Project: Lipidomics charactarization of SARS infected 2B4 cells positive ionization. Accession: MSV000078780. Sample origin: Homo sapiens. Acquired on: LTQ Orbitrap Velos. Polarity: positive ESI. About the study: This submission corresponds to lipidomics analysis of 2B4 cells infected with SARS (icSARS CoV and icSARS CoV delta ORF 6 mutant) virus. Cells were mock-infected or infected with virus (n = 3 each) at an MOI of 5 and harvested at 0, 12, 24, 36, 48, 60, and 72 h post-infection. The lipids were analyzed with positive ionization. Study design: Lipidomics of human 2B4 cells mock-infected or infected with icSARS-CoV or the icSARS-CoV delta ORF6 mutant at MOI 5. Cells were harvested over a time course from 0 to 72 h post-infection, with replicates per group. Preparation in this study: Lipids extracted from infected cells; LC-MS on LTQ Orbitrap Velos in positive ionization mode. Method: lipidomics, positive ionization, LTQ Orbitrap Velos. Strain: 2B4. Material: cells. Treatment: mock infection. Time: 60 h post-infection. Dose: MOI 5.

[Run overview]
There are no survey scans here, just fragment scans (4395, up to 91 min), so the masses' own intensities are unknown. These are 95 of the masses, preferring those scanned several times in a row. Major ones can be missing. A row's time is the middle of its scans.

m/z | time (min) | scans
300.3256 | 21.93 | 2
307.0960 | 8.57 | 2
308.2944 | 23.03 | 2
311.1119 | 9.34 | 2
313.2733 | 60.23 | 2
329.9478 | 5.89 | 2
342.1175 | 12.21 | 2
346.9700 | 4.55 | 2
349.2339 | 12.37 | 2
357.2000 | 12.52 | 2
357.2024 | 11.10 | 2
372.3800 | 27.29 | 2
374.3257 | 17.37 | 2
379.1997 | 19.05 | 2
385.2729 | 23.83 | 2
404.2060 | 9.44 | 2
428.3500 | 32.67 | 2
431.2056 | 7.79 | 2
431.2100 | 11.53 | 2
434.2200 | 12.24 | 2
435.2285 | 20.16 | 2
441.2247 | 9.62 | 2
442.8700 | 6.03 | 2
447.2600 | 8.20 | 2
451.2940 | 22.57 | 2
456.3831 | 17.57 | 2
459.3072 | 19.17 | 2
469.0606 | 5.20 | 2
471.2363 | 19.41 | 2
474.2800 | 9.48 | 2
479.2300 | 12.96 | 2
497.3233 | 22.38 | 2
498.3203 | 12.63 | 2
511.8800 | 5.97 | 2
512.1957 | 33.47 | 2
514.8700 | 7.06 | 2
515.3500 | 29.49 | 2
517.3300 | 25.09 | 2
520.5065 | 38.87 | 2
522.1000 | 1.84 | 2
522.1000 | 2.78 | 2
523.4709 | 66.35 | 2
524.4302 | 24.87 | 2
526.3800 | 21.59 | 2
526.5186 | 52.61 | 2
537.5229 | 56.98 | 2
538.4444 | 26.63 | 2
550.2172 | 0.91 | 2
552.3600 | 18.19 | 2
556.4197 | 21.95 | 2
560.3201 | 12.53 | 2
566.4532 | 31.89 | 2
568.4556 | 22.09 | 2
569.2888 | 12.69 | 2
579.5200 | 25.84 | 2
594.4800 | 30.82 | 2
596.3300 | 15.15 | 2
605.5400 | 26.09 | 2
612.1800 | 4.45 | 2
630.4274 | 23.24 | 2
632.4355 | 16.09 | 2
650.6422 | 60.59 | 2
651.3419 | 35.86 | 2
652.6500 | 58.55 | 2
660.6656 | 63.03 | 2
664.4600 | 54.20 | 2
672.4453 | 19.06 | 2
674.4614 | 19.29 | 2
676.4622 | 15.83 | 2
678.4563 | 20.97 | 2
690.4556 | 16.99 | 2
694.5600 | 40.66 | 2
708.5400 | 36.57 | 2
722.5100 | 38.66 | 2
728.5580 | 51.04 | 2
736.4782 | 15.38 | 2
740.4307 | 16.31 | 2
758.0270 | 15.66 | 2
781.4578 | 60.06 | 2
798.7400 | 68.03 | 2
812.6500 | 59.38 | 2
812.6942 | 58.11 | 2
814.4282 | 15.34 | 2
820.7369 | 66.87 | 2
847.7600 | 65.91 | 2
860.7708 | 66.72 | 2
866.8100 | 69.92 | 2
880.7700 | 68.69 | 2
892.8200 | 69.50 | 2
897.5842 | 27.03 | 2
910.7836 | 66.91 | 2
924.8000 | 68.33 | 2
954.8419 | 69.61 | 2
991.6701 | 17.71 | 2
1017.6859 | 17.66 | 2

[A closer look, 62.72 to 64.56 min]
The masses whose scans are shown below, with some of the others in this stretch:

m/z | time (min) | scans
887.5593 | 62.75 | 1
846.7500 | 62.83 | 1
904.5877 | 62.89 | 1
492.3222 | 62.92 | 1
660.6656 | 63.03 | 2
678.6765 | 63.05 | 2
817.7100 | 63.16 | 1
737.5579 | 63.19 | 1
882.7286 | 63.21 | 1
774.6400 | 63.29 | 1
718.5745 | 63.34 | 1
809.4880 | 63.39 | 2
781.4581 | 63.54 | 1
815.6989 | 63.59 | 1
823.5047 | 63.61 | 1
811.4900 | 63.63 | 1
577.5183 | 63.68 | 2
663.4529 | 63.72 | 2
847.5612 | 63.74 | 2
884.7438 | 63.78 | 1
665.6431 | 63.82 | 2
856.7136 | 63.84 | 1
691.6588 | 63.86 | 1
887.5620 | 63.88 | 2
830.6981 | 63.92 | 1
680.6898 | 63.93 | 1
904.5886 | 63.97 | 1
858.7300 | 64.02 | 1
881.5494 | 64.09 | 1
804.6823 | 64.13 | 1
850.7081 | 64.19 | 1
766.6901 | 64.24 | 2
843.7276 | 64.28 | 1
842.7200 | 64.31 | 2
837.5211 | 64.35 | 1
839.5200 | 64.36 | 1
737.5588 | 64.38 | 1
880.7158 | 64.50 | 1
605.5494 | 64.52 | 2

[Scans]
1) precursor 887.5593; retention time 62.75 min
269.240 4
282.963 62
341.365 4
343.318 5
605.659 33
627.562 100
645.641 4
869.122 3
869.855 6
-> C45H85NaO13P+; most likely C45H85O13P as [M+Na]+. No structure assigned. This scan alone may not settle the call. Confidence 0.91.

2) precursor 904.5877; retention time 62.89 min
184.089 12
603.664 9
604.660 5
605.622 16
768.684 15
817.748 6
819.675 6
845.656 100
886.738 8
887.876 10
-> Ion formula probably C47H87NO13P+. Much of the strong signal is not assigned to this ion.

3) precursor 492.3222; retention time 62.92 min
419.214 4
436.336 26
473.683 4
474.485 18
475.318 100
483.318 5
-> Ion formula probably C28H47NO4P+. Another ion of the same compound would help confirm this. Confidence 0.72.
Fragment ions:
- 475.318 C28H46NO3P+•

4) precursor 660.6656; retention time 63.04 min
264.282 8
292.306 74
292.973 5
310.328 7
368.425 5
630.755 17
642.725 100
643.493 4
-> Composition C44H86NO2+; not identified further. This scan alone may not settle the call. Much of the strong signal is not assigned to this ion.

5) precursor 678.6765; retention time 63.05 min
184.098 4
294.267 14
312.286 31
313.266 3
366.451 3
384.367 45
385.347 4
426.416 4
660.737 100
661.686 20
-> Ion formula probably C44H88NO3+. This scan alone may not settle the call.

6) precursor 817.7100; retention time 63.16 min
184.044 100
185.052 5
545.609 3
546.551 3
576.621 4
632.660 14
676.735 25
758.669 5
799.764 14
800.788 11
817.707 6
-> C47H98N2O6P+; most likely C47H97N2O6P as [M+H]+. No structure assigned. Confidence 0.83. Class: Organic phosphoric acids and derivatives. This scan alone may not settle the call.
Fragment ions:
- 817.707 C47H98N2O6P+ (precursor)
- 676.735 C46H94NO+

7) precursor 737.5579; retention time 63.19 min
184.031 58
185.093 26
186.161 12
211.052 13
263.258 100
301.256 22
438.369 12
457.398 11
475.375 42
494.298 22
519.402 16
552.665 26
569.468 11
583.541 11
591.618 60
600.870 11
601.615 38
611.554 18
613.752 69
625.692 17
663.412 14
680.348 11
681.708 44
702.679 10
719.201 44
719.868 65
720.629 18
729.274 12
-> Ion formula probably C42H78N2O6P+. This scan alone may not settle the call. Much of the strong signal is not assigned to this ion.

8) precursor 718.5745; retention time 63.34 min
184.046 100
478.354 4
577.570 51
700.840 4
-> Ion formula probably C40H81NO7P+. This scan alone may not settle the call.

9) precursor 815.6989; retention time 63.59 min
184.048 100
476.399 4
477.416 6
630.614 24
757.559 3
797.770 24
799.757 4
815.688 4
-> Ion formula probably C47H96N2O6P+.

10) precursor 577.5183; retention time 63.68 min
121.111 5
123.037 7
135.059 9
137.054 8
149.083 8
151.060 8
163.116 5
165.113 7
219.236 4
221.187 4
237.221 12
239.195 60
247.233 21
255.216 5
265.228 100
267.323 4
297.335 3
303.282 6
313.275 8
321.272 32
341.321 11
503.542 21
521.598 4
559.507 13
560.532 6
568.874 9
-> Ion formula probably C37H69O4+. Much of the strong signal is not assigned to this ion.

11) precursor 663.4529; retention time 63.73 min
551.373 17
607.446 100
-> Ion formula probably C42H64O4P+. This scan alone may not settle the call. Much of the strong signal is not assigned to this ion.

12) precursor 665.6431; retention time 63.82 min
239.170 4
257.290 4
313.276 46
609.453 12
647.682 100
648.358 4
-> Ion formula probably C43H85O4+. Much of the strong signal is not assigned to this ion.

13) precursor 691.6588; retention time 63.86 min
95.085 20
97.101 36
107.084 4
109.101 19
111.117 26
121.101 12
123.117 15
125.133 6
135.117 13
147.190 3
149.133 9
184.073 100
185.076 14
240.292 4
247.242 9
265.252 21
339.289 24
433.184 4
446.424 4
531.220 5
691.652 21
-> Small ions: 149.133 C11H17+, 135.117 C10H15+, 125.133 C9H17+, 123.117 C9H15+, 121.101 C9H13+, 111.117 C8H15+, 109.101 C8H13+, 97.101 C7H13+, 95.085 C7H11+. Formula: undetermined. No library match.

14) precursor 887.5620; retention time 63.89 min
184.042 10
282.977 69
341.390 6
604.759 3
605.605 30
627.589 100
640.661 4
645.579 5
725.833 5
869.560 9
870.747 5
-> C45H85NaO13P+; most likely C45H85O13P as [M+Na]+. No structure assigned. This scan alone may not settle the call. Confidence 0.93.
Fragment ions:
- 627.589 C39H79O5+

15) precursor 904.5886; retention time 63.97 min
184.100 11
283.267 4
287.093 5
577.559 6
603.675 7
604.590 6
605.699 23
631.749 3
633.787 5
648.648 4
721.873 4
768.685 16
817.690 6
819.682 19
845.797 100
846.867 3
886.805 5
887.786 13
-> Ion formula probably C47H87NO13P+. This scan alone may not settle the call. Much of the strong signal is not assigned to this ion.

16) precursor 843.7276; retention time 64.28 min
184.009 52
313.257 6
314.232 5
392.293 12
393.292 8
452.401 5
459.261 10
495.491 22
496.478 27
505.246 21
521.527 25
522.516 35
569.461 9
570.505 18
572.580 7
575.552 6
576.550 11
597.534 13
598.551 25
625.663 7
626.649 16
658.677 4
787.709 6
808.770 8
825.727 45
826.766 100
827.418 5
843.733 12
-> Ion formula probably C53H96NO6+. What was isolated is the M+1 isotope of that ion.

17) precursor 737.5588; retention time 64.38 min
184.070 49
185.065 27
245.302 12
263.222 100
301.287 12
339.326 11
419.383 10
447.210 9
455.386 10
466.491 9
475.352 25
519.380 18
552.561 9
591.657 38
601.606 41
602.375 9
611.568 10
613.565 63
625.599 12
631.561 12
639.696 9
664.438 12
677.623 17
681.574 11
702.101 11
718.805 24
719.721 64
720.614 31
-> Ion formula probably C42H78N2O6P+.

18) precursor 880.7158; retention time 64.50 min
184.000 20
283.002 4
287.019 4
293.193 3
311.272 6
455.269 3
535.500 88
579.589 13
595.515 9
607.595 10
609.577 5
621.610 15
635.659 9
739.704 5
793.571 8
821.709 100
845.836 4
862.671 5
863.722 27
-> Ion formula probably C52H99NO7P+. This scan alone may not settle the call. Confidence 0.75.
Fragment ions:
- 311.272 C23H35+
- 184.000 C3H7NO6P+

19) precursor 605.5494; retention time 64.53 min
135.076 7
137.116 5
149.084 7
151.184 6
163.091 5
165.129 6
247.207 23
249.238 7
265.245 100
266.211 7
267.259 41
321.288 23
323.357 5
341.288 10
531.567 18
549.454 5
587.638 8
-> Ion formula probably C39H73O4+. This scan alone may not settle the call. Much of the strong signal is not assigned to this ion.

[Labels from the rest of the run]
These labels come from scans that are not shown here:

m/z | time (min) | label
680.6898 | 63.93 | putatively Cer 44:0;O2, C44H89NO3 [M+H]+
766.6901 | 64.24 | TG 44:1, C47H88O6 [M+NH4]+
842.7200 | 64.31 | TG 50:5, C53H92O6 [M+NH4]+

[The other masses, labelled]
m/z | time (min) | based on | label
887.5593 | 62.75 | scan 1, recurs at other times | probably C45H85O13P [M+Na]+ (perhaps background, or a peak's tail)
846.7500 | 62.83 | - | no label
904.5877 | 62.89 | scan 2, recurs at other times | tentatively C47H87NO13P+ (the spectrum may be mixed) (perhaps background, or a peak's tail)
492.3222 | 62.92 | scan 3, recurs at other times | tentatively C28H47NO4P+ (perhaps background, or a peak's tail)
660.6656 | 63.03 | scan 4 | probably C44H86NO2+ (the spectrum may be mixed)
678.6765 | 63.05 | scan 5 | tentatively C44H88NO3+
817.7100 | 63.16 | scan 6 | probably C47H97N2O6P [M+H]+
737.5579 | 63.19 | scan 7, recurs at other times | tentatively C42H78N2O6P+ (the spectrum may be mixed) (perhaps background, or a peak's tail)
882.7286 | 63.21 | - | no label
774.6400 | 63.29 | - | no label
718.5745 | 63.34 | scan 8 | tentatively C40H81NO7P+
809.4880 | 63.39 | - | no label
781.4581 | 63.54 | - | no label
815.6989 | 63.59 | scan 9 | tentatively C47H96N2O6P+
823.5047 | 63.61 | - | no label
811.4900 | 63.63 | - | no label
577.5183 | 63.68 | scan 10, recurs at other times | tentatively C37H69O4+ (the spectrum may be mixed) (perhaps background, or a peak's tail)
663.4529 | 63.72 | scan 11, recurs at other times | tentatively C42H64O4P+ (the spectrum may be mixed) (perhaps background, or a peak's tail)
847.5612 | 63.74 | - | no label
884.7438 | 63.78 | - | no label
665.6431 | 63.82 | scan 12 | tentatively C43H85O4+ (the spectrum may be mixed)
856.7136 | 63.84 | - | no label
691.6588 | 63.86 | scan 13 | no label
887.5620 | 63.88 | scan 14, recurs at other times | probably C45H85O13P [M+Na]+ (perhaps background, or a peak's tail)
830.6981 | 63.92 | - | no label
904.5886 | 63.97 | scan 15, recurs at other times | tentatively C47H87NO13P+ (the spectrum may be mixed) (perhaps background, or a peak's tail)
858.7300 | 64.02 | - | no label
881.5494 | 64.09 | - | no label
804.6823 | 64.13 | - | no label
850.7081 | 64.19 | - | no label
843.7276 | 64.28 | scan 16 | perhaps an isotope peak of C53H96NO6+
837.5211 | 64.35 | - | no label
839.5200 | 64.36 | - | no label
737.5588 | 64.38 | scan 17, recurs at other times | tentatively C42H78N2O6P+ (perhaps background, or a peak's tail)
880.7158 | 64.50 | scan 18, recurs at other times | tentatively C52H99NO7P+ (perhaps background, or a peak's tail)
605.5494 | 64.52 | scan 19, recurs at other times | tentatively C39H73O4+ (the spectrum may be mixed) (perhaps background, or a peak's tail)